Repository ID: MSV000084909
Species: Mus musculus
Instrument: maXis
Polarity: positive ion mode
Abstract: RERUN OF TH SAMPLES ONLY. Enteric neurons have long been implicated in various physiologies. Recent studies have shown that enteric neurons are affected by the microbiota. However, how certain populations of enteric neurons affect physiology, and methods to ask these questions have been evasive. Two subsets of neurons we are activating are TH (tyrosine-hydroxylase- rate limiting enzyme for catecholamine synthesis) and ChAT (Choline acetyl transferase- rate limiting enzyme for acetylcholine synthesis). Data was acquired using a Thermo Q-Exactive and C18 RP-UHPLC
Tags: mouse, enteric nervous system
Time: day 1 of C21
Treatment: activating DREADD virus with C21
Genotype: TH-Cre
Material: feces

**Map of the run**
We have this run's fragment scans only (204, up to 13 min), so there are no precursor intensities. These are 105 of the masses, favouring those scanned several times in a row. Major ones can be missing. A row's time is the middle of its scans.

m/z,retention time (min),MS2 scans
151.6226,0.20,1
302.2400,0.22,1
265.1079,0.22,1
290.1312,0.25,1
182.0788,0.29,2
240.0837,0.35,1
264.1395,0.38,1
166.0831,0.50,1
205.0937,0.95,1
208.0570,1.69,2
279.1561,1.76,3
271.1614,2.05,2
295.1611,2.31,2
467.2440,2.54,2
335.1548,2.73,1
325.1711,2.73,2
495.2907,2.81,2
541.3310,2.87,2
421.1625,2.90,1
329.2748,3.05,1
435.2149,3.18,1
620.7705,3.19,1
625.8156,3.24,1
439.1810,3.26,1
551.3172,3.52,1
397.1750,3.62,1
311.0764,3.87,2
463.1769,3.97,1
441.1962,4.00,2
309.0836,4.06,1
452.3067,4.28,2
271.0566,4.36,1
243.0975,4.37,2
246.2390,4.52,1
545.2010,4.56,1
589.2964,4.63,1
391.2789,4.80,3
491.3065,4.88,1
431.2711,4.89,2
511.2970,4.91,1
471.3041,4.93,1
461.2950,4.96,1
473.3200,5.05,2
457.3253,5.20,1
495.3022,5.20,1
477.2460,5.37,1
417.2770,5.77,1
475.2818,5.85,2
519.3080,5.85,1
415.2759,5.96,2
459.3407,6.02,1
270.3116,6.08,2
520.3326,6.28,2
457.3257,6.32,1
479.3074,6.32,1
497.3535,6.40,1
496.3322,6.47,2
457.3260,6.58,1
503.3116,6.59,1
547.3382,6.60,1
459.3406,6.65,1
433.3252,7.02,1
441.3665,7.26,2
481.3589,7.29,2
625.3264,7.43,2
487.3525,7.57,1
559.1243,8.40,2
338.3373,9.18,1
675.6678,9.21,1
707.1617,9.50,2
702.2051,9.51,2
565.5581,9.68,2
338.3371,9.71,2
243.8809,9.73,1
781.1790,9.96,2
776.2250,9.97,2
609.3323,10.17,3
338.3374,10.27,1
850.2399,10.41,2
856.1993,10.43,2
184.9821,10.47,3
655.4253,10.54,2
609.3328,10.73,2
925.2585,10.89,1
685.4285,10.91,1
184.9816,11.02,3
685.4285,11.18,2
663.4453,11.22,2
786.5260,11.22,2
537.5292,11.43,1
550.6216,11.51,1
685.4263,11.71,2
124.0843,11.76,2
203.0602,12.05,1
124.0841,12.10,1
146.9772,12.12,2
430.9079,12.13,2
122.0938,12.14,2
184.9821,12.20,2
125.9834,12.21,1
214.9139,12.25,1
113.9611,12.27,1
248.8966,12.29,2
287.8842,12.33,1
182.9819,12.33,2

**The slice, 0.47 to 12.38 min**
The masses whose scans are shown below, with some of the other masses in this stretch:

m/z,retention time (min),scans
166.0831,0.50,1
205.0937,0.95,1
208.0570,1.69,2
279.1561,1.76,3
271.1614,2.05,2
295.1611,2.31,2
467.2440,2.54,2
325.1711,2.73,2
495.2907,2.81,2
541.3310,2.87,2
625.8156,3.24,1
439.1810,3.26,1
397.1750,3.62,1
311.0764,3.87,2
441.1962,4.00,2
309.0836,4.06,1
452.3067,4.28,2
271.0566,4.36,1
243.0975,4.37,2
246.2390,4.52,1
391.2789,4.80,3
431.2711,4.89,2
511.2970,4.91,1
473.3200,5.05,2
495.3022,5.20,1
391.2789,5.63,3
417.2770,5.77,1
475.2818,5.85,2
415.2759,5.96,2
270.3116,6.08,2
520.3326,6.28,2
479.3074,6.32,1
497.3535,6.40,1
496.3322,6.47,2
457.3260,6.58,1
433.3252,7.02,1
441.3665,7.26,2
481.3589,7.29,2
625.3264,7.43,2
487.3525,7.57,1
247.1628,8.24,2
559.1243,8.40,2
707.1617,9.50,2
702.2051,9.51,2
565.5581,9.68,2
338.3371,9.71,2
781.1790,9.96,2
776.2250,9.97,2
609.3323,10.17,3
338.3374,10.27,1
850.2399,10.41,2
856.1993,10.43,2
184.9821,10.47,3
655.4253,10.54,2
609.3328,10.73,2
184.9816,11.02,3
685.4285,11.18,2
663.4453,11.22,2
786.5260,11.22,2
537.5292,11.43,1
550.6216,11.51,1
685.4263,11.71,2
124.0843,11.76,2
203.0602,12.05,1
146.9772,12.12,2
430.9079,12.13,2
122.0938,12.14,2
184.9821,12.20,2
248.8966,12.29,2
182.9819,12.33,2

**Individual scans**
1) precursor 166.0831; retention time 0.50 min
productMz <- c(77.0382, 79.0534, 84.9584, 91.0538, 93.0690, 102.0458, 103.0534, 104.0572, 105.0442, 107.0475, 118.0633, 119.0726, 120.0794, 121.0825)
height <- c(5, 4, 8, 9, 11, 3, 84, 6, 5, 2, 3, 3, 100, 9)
Ion C9H12NO2+, likely [M+H]+ of C9H11NO2; structure open. Estimated probability 0.88.
Peaks:
77.0382 C6H5+ (C3H7NO2 lost)
79.0534 C6H7+ (C3H5NO2 lost)
91.0538 C7H7+ (C2H5NO2 lost)
93.0690 C7H9+ (C2H3NO2 lost)
103.0534 C8H7+ (CH5NO2 lost)
120.0794 C8H10N+ (CH2O2 lost)
Candidates for C9H11NO2 [M+H]+, with the chance of each:
30% Phenylalanine, NC(Cc1ccccc1)C(=O)O
70% none of these

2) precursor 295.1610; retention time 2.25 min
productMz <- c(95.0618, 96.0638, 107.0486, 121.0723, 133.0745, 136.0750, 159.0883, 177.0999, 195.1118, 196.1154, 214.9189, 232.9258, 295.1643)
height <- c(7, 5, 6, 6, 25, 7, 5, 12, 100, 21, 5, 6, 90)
Ion formula probably C15H23N2O4+. Estimated probability 0.71.
Peaks:
95.0618 C5H7N2+
107.0486 C7H7O+
133.0745 C8H9N2+
136.0750 C8H10NO+
177.0999 C10H13N2O+
195.1118 C10H15N2O2+
295.1643 precursor

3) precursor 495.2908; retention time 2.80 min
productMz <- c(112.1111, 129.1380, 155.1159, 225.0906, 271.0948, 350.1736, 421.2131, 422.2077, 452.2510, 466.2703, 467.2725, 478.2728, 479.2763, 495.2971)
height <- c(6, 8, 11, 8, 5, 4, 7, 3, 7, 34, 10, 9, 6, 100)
Ion C28H39N4O4+, likely [M+H]+ of C28H38N4O4; structure open. This scan alone may not settle the call. Estimated probability 0.72.
Peaks:
112.1111 C7H14N+
129.1380 C7H17N2+
155.1159 C8H15N2O+
225.0906 C15H13O2+
350.1736 C22H24NO3+
421.2131 C25H29N2O4+ (C3H10N2 lost)
422.2077 C24H28N3O4+ (C4H11N lost)
452.2510 C26H34N3O4+ (C2H5N lost)
466.2703 C27H36N3O4+ (CH3N lost)
478.2728 C28H36N3O4+ (NH3 lost)
495.2971 precursor
Candidates for C28H38N4O4 [M+H]+, with the chance of each:
12% O=C1CC2NCCCNCCCCN(CCCN1)C(=O)CCc1ccc(O)c(c1)Oc1ccc2cc1 (in silico)
88% none of these

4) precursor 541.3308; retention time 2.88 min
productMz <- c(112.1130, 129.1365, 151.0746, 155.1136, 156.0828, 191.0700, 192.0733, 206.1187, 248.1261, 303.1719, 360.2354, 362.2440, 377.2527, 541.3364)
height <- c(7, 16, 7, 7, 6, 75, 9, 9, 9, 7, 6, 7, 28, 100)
Ion C30H45N4O5+, likely [M+H]+ of C30H44N4O5; structure open. Estimated probability 0.87.
Peaks:
112.1130 C7H14N+
129.1365 C7H17N2+
151.0746 C9H11O2+
191.0700 C11H11O3+
206.1187 C12H16NO2+
248.1261 C14H18NO3+
541.3364 precursor

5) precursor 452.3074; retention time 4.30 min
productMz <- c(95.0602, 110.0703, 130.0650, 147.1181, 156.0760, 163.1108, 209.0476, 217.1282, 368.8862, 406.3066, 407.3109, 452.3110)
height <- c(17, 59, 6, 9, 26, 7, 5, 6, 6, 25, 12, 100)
Ion C24H42N3O5+, likely [M+H]+ of C24H41N3O5; structure open. Estimated probability 0.71.
Peaks:
95.0602 C5H7N2+
110.0703 C5H8N3+
130.0650 C9H8N+
156.0760 C6H10N3O2+
163.1108 C11H15O+
406.3066 C23H40N3O3+ (CH2O2 lost)
452.3110 precursor
Candidates for C24H41N3O5 [M+H]+, with the chance of each:
22% O=C(O)CCCCCCCCCCCCCCCCC(=O)NC(Cc1cnc[nH]1)C(=O)O (in silico)
78% none of these

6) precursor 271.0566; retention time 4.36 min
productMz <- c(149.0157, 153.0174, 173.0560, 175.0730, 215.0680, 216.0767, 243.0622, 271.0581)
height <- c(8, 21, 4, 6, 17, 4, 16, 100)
Ion formula probably C15H11O5+. Estimated probability 0.48.
Peaks:
153.0174 C7H5O4+
215.0680 C13H11O3+ (C2O2 lost)
243.0622 C14H11O4+ (CO lost)
271.0581 precursor

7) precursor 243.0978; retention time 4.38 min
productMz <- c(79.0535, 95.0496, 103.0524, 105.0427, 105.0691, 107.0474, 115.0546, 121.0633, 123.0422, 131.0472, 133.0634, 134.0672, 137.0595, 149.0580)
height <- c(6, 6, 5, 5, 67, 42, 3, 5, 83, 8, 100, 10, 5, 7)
[M+H]+ of C15H14O3; best candidate, uncertain: Equol, Oc1ccc(C2COc3cc(O)ccc3C2)cc1. Estimated probability 0.62.
Peaks:
79.0535 C6H7+
95.0496 C6H7O+
103.0524 C8H7+
105.0691 C8H9+
107.0474 C7H7O+
121.0633 C8H9O+
123.0422 C7H7O2+
131.0472 C9H7O+
133.0634 C9H9O+
137.0595 C8H9O2+
149.0580 C9H9O2+ (C6H6O lost)
Candidates for C15H14O3 [M+H]+, with the chance of each:
62% Equol, Oc1ccc(C2COc3cc(O)ccc3C2)cc1
4% 3-(3-hydroxyphenyl)-3,4-dihydro-2H-1-benzopyran-7-ol, Oc1cccc(C2COc3cc(O)ccc3C2)c1
34% none of these

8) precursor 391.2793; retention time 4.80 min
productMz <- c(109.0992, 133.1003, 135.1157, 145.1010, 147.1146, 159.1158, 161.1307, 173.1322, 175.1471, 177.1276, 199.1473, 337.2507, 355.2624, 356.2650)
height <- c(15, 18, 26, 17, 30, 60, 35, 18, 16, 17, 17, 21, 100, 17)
Ion C24H39O4+, likely [M+H]+ of C24H38O4; structure open. Estimated probability 0.80.
Peaks:
109.0992 C8H13+
133.1003 C10H13+
135.1157 C10H15+
145.1010 C11H13+
147.1146 C11H15+
159.1158 C12H15+
161.1307 C12H17+
173.1322 C13H17+
175.1471 C13H19+
177.1276 C12H17O+
199.1473 C15H19+
337.2507 C24H33O+ (3 H2O lost)
355.2624 C24H35O2+ (2 H2O lost)
Candidates, with the chance of each:
16% CC(CCC(=O)O)C1CCC2C3CC(=O)C4CC(O)CCC4(C)C3CCC12C as [M+H]+
6% 3beta,7beta-Dihydroxychol-5-en-24-oic Acid, CC(CCC(=O)O)C1CCC2C3C(O)C=C4CC(O)CCC4(C)C3CCC12C as [M+H]+
4% Muricholic acid, CC(CCC(=O)O)C1CCC2C3C(O)C(O)C4CC(O)CCC4(C)C3CCC12C as [M+H-H2O]+
4% 12alpha-hydroxy-3-oxo-5beta-cholan-24-oate, CC(CCC(=O)O)C1CCC2C3CCC4CC(=O)CCC4(C)C3CC(O)C12C as [M+H]+
70% none of these

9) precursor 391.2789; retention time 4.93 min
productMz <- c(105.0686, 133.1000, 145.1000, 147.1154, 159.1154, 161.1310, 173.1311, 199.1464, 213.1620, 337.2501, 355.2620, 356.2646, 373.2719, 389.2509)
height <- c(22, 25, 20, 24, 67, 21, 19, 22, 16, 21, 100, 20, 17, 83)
Ion C24H39O4+, likely [M+H]+ of C24H38O4; structure open. Estimated probability 0.82.
Peaks:
105.0686 C8H9+
133.1000 C10H13+
145.1000 C11H13+
147.1154 C11H15+
159.1154 C12H15+
161.1310 C12H17+
173.1311 C13H17+
199.1464 C15H19+
213.1620 C16H21+
337.2501 C24H33O+ (3 H2O lost)
355.2620 C24H35O2+ (2 H2O lost)
373.2719 C24H37O3+ (H2O lost)
Candidates for C24H38O4 [M+H]+, with the chance of each:
6% 3beta,7beta-Dihydroxychol-5-en-24-oic Acid, CC(CCC(=O)O)C1CCC2C3C(O)C=C4CC(O)CCC4(C)C3CCC12C
6% CC(CCC(=O)O)C1CCC2C3CC(=O)C4CC(O)CCC4(C)C3CCC12C
88% none of these

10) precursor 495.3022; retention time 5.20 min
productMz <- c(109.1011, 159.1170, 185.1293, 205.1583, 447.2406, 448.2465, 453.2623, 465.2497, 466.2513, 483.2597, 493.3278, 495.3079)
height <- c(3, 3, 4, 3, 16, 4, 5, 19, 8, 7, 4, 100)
Ion formula probably C29H44NaO5+. This scan alone may not settle the call.

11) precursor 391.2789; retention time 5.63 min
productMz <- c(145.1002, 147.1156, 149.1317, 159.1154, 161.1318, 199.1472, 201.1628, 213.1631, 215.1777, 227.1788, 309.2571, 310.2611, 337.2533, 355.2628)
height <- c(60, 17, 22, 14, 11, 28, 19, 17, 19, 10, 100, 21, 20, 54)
[M+H]+ of C24H38O4; best candidate, uncertain: 12-Ketolithocholic acid, CC(CCC(=O)O)C1CCC2C3CCC4CC(O)CCC4(C)C3CC(=O)C12C. Estimated probability 0.56.
Peaks:
145.1002 C11H13+
147.1156 C11H15+
149.1317 C11H17+
159.1154 C12H15+
161.1318 C12H17+
199.1472 C15H19+
201.1628 C15H21+
213.1631 C16H21+
215.1777 C16H23+
227.1788 C17H23+
309.2571 C23H33+
337.2533 C24H33O+ (3 H2O lost)
355.2628 C24H35O2+ (2 H2O lost)
Candidates for C24H38O4 [M+H]+, with the chance of each:
56% 12-Ketolithocholic acid, CC(CCC(=O)O)C1CCC2C3CCC4CC(O)CCC4(C)C3CC(=O)C12C
5% CC(CC(O)C(=O)O)C1CCC2C3CCC4CCCCC4(C)C3CC(=O)C12C
4% 7beta-Hydroxy-12-oxo-5beta-cholan-24-oic Acid, CC(CCC(=O)O)C1CCC2C3C(O)CC4CCCCC4(C)C3CC(=O)C12C
35% none of these

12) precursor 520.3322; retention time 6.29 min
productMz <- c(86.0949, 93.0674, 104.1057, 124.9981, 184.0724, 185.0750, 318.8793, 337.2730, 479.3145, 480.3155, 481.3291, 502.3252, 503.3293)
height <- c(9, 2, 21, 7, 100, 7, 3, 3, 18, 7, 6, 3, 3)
A weak lead: LPC 18:2, C26H50NO7P, [M+H]+. Estimated probability 0.65.
Peaks:
86.0949 C5H12N+
104.1057 C5H14NO+
124.9981 C2H6O4P+
184.0724 C5H15NO4P+
479.3145 C24H48O7P+ (C2H3N lost)
481.3291 C24H50O7P+ (C2HN lost)

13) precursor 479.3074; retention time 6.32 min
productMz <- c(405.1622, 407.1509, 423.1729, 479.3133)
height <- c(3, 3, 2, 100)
Composition C29H44NaO4+; not identified further. This ion alone may not settle the call.

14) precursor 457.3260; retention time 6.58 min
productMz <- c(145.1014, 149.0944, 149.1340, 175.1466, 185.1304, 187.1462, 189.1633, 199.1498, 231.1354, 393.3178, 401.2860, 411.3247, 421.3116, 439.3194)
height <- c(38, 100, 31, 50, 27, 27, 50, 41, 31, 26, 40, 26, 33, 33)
Ion C29H45O4+, likely [M+H]+ of C29H44O4; structure open. Estimated probability 0.82.
Peaks:
145.1014 C11H13+
149.0944 C10H13O+
175.1466 C13H19+
185.1304 C14H17+
187.1462 C14H19+
189.1633 C14H21+
231.1354 C15H19O2+
393.3178 C28H41O+ (CH2O2 + H2O lost)
411.3247 C28H43O2+ (CH2O2 lost)
421.3116 C29H41O2+ (2 H2O lost)
439.3194 C29H43O3+ (H2O lost)
Candidates for C29H44O4 [M+H]+, with the chance of each:
11% 30-Norhederagenin, C=C1CCC2(C(=O)O)CCC3(C)C(=CCC4C5(C)CCC(O)C(C)(CO)C5CCC43C)C2C1
4% CC(C)=CCCC1=C2C(CC3(C)C2CC(O)C2C4(C)CCC(O)C(C)C4CCC23C)OC1=O
85% none of these

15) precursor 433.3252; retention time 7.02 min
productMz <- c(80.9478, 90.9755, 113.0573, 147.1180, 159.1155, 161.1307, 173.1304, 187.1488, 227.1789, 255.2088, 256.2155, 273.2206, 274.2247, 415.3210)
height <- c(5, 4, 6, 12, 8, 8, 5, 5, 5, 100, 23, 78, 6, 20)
Tentatively Barbourgenin, CC1C2C(CC3C4CCC5CC(O)CCC5(C)C4CCC32C)OC12CCC(CO)CO2 or a related isomer (C27H44O4, [M+H]+). Estimated probability 0.50.
Peaks:
113.0573 C6H9O2+
159.1155 C12H15+
161.1307 C12H17+
173.1304 C13H17+
187.1488 C14H19+
227.1789 C17H23+
255.2088 C19H27+
273.2206 C19H29O+
415.3210 C27H43O3+ (H2O lost)

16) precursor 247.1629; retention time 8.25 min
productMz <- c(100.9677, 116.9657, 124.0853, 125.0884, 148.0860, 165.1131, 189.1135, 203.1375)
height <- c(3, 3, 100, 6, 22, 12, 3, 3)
Ion formula probably C12H19N6+. Estimated probability 0.85.
Peaks:
124.0853 C6H10N3+
148.0860 C8H10N3+ (C4H9N3 lost)
165.1131 C8H13N4+ (C4H6N2 lost)

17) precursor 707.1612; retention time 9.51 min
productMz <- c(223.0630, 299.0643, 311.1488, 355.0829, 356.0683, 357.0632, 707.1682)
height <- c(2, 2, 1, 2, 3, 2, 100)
Reads as siloxane background ion. This scan alone may not settle the call. Estimated probability 0.90.

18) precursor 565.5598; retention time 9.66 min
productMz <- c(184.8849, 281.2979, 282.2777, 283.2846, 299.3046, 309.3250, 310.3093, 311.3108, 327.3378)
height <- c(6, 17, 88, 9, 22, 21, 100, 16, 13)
Likely N-[2-(hexadecanoylamino)ethyl]octadecanamide, CCCCCCCCCCCCCCCCCC(=O)NCCNC(=O)CCCCCCCCCCCCCCC or a close isomer (C36H72N2O2, [M+H]+). Estimated probability 0.73.
Peaks:
282.2777 C18H36NO+
299.3046 C18H39N2O+
309.3250 C20H41N2+
310.3093 C20H40NO+
327.3378 C20H43N2O+

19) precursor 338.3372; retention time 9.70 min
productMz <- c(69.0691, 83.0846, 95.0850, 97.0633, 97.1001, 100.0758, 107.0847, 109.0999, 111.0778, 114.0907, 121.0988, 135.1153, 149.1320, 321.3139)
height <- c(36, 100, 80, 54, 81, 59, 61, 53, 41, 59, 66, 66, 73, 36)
Ion C22H44NO+, likely [M+H]+ of C22H43NO; structure open. Estimated probability 0.96.
Peaks:
69.0691 C5H9+
83.0846 C6H11+
95.0850 C7H11+
97.0633 C6H9O+
97.1001 C7H13+
100.0758 C5H10NO+
107.0847 C8H11+
109.0999 C8H13+
114.0907 C6H12NO+
121.0988 C9H13+
135.1153 C10H15+
149.1320 C11H17+
321.3139 C22H41O+ (NH3 lost)

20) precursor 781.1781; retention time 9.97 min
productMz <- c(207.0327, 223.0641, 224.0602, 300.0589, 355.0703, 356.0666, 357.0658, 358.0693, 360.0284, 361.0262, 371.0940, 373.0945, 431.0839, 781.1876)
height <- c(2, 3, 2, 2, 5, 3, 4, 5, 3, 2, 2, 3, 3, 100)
Reads as siloxane background ion. This scan alone may not settle the call. Estimated probability 0.89.

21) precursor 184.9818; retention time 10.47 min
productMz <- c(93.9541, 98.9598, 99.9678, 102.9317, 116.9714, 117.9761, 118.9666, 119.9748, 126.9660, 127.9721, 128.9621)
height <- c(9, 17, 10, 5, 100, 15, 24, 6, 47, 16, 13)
Reads as inorganic or metal-containing ion. Estimated probability 0.80.

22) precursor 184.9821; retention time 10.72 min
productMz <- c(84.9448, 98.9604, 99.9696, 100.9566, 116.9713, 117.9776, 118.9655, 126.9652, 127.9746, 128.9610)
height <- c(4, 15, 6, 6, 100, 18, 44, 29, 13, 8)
Reads as inorganic or metal-containing ion. Estimated probability 0.80.

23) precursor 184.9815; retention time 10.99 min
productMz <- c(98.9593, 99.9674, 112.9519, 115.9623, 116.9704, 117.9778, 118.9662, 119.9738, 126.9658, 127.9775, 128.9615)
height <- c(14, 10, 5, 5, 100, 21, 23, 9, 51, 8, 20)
Reads as inorganic or metal-containing ion. Estimated probability 0.80.

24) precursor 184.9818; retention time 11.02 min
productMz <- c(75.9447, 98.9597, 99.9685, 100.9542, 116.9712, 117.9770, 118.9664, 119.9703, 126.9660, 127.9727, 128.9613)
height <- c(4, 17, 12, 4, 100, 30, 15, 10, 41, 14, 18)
Reads as inorganic or metal-containing ion. Estimated probability 0.80.

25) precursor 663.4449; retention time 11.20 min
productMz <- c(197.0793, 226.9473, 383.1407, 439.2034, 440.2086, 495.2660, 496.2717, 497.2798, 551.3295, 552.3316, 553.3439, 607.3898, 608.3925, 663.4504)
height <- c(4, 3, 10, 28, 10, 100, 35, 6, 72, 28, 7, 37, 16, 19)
[M+H]+ of C42H63O4P, probably Tris(2,4-di-tert-butylphenyl)phosphate, CC(C)(C)c1ccc(OP(=O)(Oc2ccc(C(C)(C)C)cc2C(C)(C)C)Oc2ccc(C(C)(C)C)cc2C(C)(C)C)c(C(C)(C)C)c1. Estimated probability 0.83.
Peaks:
383.1407 C22H24O4P+
439.2034 C26H32O4P+
495.2660 C30H40O4P+
497.2798 C30H42O4P+
551.3295 C34H48O4P+
553.3439 C34H50O4P+
607.3898 C38H56O4P+ (C4H8 lost)
663.4504 precursor
Candidates for C42H63O4P [M+H]+, with the chance of each:
83% Tris(2,4-di-tert-butylphenyl)phosphate, CC(C)(C)c1ccc(OP(=O)(Oc2ccc(C(C)(C)C)cc2C(C)(C)C)Oc2ccc(C(C)(C)C)cc2C(C)(C)C)c(C(C)(C)C)c1
17% none of these

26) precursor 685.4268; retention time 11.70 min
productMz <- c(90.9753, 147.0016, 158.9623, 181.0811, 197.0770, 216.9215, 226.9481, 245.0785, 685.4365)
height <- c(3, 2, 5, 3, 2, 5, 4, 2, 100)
Reads as siloxane background ion. This scan alone may not settle the call. Estimated probability 0.86.

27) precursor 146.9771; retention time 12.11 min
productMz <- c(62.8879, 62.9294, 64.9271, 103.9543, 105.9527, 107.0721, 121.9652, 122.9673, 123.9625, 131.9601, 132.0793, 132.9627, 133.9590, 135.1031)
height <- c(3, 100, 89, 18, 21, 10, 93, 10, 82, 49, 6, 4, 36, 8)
Reads as inorganic or metal-containing ion. Estimated probability 0.80.

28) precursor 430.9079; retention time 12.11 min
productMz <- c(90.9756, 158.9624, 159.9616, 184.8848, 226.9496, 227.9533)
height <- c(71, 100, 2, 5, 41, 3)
Reads as inorganic or metal-containing ion. Estimated probability 0.80.

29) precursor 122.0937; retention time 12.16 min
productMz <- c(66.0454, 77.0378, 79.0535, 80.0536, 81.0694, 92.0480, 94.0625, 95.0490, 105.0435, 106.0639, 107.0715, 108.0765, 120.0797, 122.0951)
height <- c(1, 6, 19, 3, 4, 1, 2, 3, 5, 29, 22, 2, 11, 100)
Ion C8H12N+, likely [M+H]+ of C8H11N; structure open. Estimated probability 0.89.
Peaks:
77.0378 C6H5+ (C2H7N lost)
79.0535 C6H7+ (C2H5N lost)
81.0694 C6H9+ (C2H3N lost)
106.0639 C7H8N+ (CH4 lost)
122.0951 precursor
Candidates for C8H11N [M+H]+, with the chance of each:
21% 2,4,6-Trimethylpyridine, Cc1cc(C)nc(C)c1
4% 3,5-Xylidine, Cc1cc(C)cc(N)c1
3% 2,3-Xylidine, Cc1cccc(N)c1C
3% 2,4-Dimethylaniline, Cc1ccc(N)c(C)c1
69% none of these

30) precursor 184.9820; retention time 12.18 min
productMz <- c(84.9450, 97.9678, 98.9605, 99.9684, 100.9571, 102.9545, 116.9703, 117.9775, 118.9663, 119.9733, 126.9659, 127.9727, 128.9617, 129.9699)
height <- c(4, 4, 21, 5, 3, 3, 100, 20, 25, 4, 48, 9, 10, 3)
Reads as inorganic or metal-containing ion. Estimated probability 0.80.

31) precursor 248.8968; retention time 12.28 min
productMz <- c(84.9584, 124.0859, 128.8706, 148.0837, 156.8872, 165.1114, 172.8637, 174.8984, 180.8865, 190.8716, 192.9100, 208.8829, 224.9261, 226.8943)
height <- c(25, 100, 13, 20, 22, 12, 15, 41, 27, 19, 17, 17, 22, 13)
Reads as inorganic or metal-containing ion. Estimated probability 0.80.

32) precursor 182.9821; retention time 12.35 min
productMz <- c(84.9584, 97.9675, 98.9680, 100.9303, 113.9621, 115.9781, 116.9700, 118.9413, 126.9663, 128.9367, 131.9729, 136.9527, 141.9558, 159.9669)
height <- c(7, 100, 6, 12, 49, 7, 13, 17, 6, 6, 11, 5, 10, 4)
Reads as inorganic or metal-containing ion. Estimated probability 0.80.

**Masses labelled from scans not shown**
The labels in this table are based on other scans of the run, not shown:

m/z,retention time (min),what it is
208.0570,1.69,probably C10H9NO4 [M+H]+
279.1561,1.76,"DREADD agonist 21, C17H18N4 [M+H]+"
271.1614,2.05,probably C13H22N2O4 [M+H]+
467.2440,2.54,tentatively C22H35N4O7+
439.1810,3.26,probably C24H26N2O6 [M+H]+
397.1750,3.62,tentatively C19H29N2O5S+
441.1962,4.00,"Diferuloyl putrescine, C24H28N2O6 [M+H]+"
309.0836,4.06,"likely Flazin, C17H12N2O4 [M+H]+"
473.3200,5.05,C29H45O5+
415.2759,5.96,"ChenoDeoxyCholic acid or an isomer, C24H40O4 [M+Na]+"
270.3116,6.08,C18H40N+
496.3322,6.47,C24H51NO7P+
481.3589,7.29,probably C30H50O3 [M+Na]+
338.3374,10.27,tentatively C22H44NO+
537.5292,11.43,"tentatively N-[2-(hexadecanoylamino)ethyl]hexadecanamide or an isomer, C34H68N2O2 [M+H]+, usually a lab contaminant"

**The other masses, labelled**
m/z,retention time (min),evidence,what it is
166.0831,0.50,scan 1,probably C9H11NO2 [M+H]+
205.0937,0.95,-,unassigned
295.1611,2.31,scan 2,tentatively C15H23N2O4+
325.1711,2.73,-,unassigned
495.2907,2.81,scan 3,probably C28H38N4O4 [M+H]+
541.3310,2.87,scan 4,probably C30H44N4O5 [M+H]+
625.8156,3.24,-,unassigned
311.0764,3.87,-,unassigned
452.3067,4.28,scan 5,probably C24H41N3O5 [M+H]+
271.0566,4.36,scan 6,tentatively C15H11O5+
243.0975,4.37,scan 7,"tentatively Equol, C15H14O3 [M+H]+"
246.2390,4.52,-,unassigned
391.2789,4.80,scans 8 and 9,probably C24H38O4 [M+H]+
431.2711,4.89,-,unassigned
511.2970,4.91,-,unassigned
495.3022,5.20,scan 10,tentatively C29H44NaO5+
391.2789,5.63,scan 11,"tentatively 12-Ketolithocholic acid, C24H38O4 [M+H]+"
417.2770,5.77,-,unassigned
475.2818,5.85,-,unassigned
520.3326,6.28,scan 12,"tentatively LPC 18:2, C26H50NO7P [M+H]+"
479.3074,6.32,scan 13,probably C29H44NaO4+
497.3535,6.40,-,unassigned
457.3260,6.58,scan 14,probably C29H44O4 [M+H]+
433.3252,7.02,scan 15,"tentatively Barbourgenin or an isomer, C27H44O4 [M+H]+"
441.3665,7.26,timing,probably [M+H-H2O]+ of the molecule that gives 481.3589 (C30H50O3)
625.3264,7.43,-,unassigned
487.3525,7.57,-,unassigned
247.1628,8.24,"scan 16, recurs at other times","tentatively C12H19N6+ (perhaps background, or a peak's tail)"
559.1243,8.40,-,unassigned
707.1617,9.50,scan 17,probably a siloxane background ion
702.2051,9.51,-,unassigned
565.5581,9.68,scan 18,"likely N-[2-(hexadecanoylamino)ethyl]octadecanamide or an isomer, C36H72N2O2 [M+H]+, usually a lab contaminant"
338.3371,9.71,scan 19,probably C22H43NO [M+H]+
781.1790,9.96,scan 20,probably a siloxane background ion
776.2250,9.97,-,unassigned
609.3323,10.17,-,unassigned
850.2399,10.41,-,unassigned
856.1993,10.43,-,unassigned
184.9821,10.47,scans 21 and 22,probably an inorganic or metal-containing ion
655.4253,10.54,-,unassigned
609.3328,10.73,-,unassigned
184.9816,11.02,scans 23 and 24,probably an inorganic or metal-containing ion
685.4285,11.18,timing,"probably [M+Na]+ of the molecule that gives 663.4453 (likely Tris(2,4-di-tert-butylphenyl)phosphate), usually a lab contaminant"
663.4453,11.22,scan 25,"likely Tris(2,4-di-tert-butylphenyl)phosphate, C42H63O4P [M+H]+, usually a lab contaminant"
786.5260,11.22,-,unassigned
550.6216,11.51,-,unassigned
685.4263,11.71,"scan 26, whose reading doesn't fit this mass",unassigned
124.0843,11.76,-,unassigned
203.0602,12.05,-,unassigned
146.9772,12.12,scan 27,probably an inorganic or metal-containing ion
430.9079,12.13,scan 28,probably an inorganic or metal-containing ion
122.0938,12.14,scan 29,probably C8H11N [M+H]+
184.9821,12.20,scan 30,probably an inorganic or metal-containing ion
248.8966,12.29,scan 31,probably an inorganic or metal-containing ion
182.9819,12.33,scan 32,probably an inorganic or metal-containing ion

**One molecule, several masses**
- At 7.29 min, 2 masses probably come from one molecule, C30H50O3: 481.3589 [M+Na]+ and 441.3665 [M+H-H2O]+.
- At 11.22 min, 2 masses probably come from one molecule, likely Tris(2,4-di-tert-butylphenyl)phosphate (C42H63O4P), usually a lab contaminant: 663.4453 [M+H]+ and 685.4285 [M+Na]+.